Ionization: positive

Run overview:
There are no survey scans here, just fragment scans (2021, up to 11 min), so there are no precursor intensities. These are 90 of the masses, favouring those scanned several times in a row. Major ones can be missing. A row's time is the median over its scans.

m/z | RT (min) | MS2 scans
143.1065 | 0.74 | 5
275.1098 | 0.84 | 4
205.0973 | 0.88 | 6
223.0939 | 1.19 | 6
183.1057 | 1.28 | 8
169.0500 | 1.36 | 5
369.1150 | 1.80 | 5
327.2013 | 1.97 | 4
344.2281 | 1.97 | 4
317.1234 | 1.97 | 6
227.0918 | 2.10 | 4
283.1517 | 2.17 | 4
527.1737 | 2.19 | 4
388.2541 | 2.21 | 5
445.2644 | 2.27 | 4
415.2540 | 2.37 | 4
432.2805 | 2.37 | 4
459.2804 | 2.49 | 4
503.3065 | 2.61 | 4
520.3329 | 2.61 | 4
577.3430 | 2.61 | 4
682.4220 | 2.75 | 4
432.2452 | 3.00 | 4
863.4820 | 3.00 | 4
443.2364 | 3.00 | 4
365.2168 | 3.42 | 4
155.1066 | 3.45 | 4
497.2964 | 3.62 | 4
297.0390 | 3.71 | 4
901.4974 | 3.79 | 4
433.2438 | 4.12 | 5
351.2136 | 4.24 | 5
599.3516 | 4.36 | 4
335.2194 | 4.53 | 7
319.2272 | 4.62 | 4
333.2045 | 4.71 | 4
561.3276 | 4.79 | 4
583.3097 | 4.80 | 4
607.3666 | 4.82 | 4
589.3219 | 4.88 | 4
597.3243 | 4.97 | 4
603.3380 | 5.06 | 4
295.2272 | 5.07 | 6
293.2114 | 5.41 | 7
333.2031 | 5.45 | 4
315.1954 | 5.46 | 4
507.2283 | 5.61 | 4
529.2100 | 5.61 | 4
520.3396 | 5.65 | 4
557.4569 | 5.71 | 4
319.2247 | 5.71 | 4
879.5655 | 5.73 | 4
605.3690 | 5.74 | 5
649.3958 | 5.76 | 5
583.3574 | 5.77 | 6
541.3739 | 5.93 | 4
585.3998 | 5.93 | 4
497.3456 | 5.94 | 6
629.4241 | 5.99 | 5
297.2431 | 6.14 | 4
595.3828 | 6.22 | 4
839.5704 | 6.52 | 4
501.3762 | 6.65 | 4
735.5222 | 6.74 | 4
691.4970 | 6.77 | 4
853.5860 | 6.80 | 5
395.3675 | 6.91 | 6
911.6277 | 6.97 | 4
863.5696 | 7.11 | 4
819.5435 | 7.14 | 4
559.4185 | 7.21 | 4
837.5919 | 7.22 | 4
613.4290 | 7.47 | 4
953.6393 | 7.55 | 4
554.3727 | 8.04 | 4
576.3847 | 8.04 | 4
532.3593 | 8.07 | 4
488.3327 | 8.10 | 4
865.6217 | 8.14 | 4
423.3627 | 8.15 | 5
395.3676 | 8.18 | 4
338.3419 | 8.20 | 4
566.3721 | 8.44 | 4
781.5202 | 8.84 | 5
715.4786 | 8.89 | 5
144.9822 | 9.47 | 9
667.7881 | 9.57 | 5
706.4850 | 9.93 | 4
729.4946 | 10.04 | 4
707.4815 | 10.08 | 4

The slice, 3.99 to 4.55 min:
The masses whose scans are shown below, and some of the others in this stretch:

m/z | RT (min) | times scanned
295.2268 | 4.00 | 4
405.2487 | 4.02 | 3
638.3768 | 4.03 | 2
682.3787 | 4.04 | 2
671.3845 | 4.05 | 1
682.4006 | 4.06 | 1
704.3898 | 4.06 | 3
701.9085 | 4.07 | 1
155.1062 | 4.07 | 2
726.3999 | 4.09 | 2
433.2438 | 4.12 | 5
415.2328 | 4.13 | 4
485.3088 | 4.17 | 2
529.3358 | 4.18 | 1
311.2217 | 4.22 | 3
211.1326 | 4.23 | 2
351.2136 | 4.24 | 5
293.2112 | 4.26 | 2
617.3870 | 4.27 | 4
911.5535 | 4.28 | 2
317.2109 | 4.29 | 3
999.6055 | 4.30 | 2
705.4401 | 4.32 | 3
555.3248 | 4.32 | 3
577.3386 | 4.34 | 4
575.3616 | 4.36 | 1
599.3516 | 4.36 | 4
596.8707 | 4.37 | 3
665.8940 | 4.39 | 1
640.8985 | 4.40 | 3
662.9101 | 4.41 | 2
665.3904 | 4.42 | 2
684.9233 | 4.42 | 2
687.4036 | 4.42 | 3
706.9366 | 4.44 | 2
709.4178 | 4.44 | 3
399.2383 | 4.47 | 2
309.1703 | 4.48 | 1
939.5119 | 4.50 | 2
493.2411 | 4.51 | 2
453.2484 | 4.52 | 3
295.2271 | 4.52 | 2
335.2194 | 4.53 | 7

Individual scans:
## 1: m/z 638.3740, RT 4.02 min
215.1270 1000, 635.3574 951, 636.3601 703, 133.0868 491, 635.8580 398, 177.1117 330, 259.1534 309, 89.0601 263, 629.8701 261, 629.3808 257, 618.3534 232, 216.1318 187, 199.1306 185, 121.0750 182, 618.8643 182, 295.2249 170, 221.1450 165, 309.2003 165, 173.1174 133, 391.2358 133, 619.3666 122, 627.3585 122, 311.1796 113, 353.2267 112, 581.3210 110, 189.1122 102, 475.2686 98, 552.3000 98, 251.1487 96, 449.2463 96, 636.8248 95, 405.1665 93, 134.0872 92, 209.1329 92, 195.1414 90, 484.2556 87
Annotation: By mass alone: 173.1174 C9H17O3+, 89.0601 C4H9O2+. Commonly read as 89.0601 (polyethylene glycol unit), though other structures fit. No confident formula. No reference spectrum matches.

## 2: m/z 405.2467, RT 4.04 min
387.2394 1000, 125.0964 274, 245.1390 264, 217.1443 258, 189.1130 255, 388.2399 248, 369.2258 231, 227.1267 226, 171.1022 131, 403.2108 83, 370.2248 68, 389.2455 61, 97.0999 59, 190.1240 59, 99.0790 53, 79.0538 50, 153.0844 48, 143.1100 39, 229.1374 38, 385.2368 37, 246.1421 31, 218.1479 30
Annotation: Best ion formula, uncertain: C20H37O8+. This scan alone may not settle the call.

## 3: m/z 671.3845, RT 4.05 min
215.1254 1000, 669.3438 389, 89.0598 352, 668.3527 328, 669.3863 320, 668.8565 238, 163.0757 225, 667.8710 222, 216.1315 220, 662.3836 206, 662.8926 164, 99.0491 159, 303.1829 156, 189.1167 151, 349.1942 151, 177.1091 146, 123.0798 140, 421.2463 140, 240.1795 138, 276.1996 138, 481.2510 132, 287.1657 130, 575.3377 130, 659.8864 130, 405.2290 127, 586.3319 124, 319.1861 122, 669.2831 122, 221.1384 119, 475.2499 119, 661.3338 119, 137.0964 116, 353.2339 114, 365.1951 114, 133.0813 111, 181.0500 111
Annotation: By mass alone: 137.0964 C9H13O+, 89.0598 C4H9O2+. Commonly read as 89.0598 (polyethylene glycol unit), though other structures fit. No confident formula. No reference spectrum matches.

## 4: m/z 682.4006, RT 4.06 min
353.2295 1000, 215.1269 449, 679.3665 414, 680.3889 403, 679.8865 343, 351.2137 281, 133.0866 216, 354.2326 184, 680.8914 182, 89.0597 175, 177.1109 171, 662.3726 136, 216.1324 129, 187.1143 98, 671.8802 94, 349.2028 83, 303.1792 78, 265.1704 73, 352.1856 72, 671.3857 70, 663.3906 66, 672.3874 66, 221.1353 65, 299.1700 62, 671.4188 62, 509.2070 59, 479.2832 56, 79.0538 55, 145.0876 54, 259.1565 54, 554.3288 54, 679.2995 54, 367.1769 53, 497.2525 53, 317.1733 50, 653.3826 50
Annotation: By mass alone: 89.0597 C4H9O2+, 79.0538 C6H7+. Commonly read as 89.0597 (polyethylene glycol unit), though other structures fit. No confident formula. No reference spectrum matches.

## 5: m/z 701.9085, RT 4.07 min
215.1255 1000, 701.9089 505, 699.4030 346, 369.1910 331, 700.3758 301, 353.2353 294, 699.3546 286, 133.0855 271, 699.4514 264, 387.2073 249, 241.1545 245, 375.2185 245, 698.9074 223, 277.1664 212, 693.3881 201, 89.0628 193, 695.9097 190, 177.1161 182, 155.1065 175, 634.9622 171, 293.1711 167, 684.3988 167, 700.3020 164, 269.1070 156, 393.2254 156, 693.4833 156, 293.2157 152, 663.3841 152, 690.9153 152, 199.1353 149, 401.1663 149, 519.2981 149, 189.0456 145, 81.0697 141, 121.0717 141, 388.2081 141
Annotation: By mass alone: 155.1065 C9H15O2+, 133.0855 C6H13O3+, 81.0697 C6H9+. Commonly read as 133.0855 (polyethylene glycol unit), though other structures fit. No confident formula. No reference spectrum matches.

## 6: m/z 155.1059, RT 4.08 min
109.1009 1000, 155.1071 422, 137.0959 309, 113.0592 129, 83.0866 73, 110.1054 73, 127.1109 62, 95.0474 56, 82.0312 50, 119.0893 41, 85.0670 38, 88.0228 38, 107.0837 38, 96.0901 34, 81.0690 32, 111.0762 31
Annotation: Likely formula C9H14O2 ([M+H]+, ion C9H15O2+). This scan alone may not settle the call.
Structure candidates for C9H14O2 [M+H]+, most likely first:
4-methyl-2-propan-2-yl-2,3-dihydropyran-6-one, CC1=CC(=O)OC(C(C)C)C1, p=0.30
2-nonen-4-olide, CCCCCC1C=CC(=O)O1, p=0.13
2-butan-2-yl-2,3-dihydropyran-6-one, CCC(C)C1CC=CC(=O)O1, p=0.03
2-butyl-3-methyl-2H-furan-5-one, CCCCC1OC(=O)C=C1C, p=0.03
2-(3-methylcyclohexen-1-yl)acetic acid, CC1C=C(CC(=O)O)CCC1, p=0.03
something else, p=0.48
Peak assignments:
155.1071 = C9H15O2+ (precursor)
137.0959 = C9H13O+ loss of H2O
127.1109 = C8H15O+ loss of CO
113.0592 = C6H9O2+ loss of C3H6
109.1009 = C8H13+ loss of CH2O2

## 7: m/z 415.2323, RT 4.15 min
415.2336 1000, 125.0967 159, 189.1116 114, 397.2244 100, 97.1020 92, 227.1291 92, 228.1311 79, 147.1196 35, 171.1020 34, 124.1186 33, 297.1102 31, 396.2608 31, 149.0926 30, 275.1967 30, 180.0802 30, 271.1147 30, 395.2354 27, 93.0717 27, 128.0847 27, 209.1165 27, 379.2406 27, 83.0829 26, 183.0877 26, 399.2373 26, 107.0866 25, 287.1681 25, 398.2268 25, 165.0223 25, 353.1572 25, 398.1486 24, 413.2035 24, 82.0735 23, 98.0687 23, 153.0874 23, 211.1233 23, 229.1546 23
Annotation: Best ion formula, uncertain: C21H35O8+. This scan alone may not settle the call.

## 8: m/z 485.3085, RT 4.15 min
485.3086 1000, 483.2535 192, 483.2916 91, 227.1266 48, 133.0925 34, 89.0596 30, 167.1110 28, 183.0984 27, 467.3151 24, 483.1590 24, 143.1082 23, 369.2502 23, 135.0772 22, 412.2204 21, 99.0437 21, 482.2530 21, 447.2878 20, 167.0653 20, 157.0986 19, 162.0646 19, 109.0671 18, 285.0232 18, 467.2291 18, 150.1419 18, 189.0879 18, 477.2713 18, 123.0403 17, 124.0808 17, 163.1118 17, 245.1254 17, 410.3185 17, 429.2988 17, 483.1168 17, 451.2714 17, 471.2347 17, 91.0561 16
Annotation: By mass alone: 163.1118 C11H15O+, 99.0437 C5H7O2+, 89.0596 C4H9O2+. Commonly read as 89.0596 (polyethylene glycol unit), though other structures fit. No confident formula. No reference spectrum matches.

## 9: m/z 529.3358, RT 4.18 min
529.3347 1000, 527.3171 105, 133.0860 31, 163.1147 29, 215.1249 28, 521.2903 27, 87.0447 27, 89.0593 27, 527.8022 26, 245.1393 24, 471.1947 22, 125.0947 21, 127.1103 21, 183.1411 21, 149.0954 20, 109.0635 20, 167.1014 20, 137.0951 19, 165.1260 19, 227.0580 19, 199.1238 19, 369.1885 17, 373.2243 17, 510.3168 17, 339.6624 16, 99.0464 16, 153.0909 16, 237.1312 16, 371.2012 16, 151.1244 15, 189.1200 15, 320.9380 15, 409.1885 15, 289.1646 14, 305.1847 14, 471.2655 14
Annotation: By mass alone: 133.0860 C6H13O3+, 89.0593 C4H9O2+. Commonly read as 133.0860 (polyethylene glycol unit), 89.0593 (polyethylene glycol unit), though other structures fit. No confident formula. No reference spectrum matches.

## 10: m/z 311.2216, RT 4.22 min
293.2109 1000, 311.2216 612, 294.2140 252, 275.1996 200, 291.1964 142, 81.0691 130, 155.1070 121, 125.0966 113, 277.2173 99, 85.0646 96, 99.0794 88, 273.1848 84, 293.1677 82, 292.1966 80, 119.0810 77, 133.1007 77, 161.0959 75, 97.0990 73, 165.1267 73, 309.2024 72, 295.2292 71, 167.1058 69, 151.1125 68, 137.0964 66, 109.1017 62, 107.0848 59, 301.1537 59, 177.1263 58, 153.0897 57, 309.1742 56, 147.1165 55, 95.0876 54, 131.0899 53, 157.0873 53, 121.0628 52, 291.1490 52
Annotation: Likely formula C18H30O4 ([M+H]+, ion C18H31O4+).
Peak assignments:
311.2216 = C18H31O4+ (precursor)
293.2109 = C18H29O3+ loss of H2O
275.1996 = C18H27O2+ loss of 2 H2O
177.1263 = C12H17O+
167.1058 = C10H15O2+
165.1267 = C11H17O+
161.0959 = C11H13O+
155.1070 = C9H15O2+
147.1165 = C11H15+
137.0964 = C9H13O+
133.1007 = C10H13+
125.0966 = C8H13O+
109.1017 = C8H13+
107.0848 = C8H11+
99.0794 = C6H11O+
85.0646 = C5H9O+
81.0691 = C6H9+

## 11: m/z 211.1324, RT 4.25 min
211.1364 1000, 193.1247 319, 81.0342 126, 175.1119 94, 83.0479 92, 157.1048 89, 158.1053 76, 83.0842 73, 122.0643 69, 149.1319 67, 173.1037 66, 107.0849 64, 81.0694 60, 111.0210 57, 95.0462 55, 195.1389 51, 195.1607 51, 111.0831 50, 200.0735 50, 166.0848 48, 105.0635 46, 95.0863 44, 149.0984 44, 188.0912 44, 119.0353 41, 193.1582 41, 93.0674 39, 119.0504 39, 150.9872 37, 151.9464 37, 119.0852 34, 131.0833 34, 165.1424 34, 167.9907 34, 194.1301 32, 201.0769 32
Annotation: Mass differences fit 2 H2O to 175.1119. By mass alone: 149.1319 C11H17+, 119.0852 C9H11+, 107.0849 C8H11+, 81.0694 C6H9+. No confident formula. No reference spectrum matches.

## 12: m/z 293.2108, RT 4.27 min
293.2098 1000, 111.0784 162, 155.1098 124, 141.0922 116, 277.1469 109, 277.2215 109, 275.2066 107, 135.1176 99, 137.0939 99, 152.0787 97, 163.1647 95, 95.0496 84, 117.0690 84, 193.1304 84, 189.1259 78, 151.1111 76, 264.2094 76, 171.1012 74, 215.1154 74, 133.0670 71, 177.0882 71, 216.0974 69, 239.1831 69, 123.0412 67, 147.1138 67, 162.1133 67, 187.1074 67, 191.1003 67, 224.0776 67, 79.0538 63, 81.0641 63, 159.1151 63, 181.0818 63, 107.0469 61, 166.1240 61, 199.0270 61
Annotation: Best ion formula, uncertain: C18H29O3+.

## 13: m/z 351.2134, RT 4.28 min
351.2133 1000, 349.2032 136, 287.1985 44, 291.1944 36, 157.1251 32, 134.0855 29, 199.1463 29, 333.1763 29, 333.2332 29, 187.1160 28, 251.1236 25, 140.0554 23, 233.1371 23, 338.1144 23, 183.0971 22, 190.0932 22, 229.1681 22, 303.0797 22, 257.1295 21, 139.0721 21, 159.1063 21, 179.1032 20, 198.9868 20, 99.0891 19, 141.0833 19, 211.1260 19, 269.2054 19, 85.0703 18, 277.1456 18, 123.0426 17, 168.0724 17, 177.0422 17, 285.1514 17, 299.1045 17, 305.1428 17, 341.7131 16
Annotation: Best ion formula, uncertain: C18H32NaO5+. This scan alone may not settle the call.

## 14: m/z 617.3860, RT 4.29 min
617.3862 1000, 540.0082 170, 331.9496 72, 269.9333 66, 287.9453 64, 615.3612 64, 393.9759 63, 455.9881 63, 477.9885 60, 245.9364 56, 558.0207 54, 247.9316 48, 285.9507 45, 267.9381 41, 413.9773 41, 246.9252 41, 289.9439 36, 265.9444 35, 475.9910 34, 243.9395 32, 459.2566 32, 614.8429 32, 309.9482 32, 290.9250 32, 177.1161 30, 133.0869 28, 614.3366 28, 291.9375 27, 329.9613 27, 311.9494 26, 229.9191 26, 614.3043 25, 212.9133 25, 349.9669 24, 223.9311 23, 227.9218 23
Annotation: Best ion formula, uncertain: C30H58NaO11+. This scan alone may not settle the call.

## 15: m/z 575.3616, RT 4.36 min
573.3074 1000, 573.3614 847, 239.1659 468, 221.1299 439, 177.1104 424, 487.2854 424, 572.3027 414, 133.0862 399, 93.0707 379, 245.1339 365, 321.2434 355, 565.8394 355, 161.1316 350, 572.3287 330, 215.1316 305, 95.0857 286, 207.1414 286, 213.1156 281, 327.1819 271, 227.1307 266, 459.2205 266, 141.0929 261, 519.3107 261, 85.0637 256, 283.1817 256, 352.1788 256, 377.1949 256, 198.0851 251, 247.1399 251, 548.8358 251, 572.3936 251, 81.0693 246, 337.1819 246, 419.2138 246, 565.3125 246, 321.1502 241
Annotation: By mass alone: 161.1316 C12H17+, 133.0862 C6H13O3+, 95.0857 C7H11+, 81.0693 C6H9+. Commonly read as 133.0862 (polyethylene glycol unit), though other structures fit. No confident formula. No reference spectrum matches.

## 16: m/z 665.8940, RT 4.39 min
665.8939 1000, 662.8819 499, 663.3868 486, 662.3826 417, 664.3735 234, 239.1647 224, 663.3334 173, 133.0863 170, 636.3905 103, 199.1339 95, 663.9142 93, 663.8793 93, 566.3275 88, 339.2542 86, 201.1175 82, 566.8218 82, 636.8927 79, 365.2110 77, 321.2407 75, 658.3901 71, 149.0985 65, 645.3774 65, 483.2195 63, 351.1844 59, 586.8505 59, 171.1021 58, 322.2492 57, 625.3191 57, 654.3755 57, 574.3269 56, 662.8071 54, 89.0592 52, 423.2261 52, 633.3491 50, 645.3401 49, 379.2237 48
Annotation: By mass alone: 171.1021 C9H15O3+, 133.0863 C6H13O3+, 89.0592 C4H9O2+. Commonly read as 133.0863 (polyethylene glycol unit), though other structures fit. No confident formula. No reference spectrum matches.

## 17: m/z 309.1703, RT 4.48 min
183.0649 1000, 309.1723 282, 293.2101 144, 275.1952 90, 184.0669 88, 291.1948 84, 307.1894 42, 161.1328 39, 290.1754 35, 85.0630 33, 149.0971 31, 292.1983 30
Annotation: Best ion formula, uncertain: C17H25O5+. The call may need more than this one scan.
Peak assignments:
309.1723 = C17H25O5+ (precursor)
183.0649 = C9H11O4+

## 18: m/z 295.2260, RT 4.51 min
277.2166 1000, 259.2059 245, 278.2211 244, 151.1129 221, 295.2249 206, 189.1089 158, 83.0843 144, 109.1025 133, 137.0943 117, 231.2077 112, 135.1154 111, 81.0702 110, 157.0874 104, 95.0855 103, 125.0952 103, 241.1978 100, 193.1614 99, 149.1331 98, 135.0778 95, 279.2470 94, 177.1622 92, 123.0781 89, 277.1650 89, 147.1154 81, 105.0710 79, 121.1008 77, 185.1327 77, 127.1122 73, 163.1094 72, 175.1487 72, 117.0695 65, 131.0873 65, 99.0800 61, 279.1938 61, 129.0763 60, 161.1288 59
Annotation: Ion formula C18H31O3+; adduct and structure open.
Peak assignments:
295.2249 = C18H31O3+ (precursor)
279.1938 = C17H27O3+ loss of CH4
277.2166 = C18H29O2+ loss of H2O
259.2059 = C18H27O+ loss of 2 H2O
175.1487 = C13H19+
149.1331 = C11H17+
127.1122 = C8H15O+
125.0952 = C8H13O+
121.1008 = C9H13+
117.0695 = C9H9+
99.0800 = C6H11O+
95.0855 = C7H11+
81.0702 = C6H9+

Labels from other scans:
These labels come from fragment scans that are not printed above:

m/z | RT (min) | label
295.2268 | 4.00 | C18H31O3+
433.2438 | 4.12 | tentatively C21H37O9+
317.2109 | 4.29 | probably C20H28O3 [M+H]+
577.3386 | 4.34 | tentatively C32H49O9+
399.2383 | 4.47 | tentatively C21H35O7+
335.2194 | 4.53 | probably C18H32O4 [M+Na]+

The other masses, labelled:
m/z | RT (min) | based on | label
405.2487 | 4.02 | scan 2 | tentatively C20H37O8+
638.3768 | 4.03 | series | probably a PEG-type polymer or detergent, in a series with steps of C2H4O
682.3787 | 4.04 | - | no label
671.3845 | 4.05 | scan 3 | no label
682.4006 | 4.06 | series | probably a PEG-type polymer or detergent, in a series with steps of C2H4O
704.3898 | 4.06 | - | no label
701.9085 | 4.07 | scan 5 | no label
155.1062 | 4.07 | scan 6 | probably C9H14O2 [M+H]+
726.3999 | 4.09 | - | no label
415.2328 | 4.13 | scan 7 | tentatively C21H35O8+
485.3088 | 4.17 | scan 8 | no label
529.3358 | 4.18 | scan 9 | no label
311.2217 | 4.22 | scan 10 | probably C18H30O4 [M+H]+
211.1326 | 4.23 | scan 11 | no label
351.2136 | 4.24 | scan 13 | tentatively C18H32NaO5+
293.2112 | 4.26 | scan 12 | tentatively C18H29O3+
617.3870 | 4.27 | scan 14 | tentatively C30H58NaO11+
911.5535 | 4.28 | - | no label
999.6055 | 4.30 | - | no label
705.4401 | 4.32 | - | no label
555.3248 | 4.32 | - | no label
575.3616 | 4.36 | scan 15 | no label
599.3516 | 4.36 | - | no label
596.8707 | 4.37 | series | probably a PEG-type polymer or detergent, in a series with steps of C2H4O
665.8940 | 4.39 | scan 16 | no label
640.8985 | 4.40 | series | probably a PEG-type polymer or detergent, in a series with steps of C2H4O
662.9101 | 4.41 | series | probably a PEG-type polymer or detergent, in a series with steps of C2H4O
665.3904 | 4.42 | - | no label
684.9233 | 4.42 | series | probably a PEG-type polymer or detergent, in a series with steps of C2H4O
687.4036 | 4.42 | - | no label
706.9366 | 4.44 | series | probably a PEG-type polymer or detergent, in a series with steps of C2H4O
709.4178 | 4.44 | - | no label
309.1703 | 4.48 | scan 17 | tentatively C17H25O5+
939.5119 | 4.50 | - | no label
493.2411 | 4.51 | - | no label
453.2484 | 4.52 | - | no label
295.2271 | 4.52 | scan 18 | C18H31O3+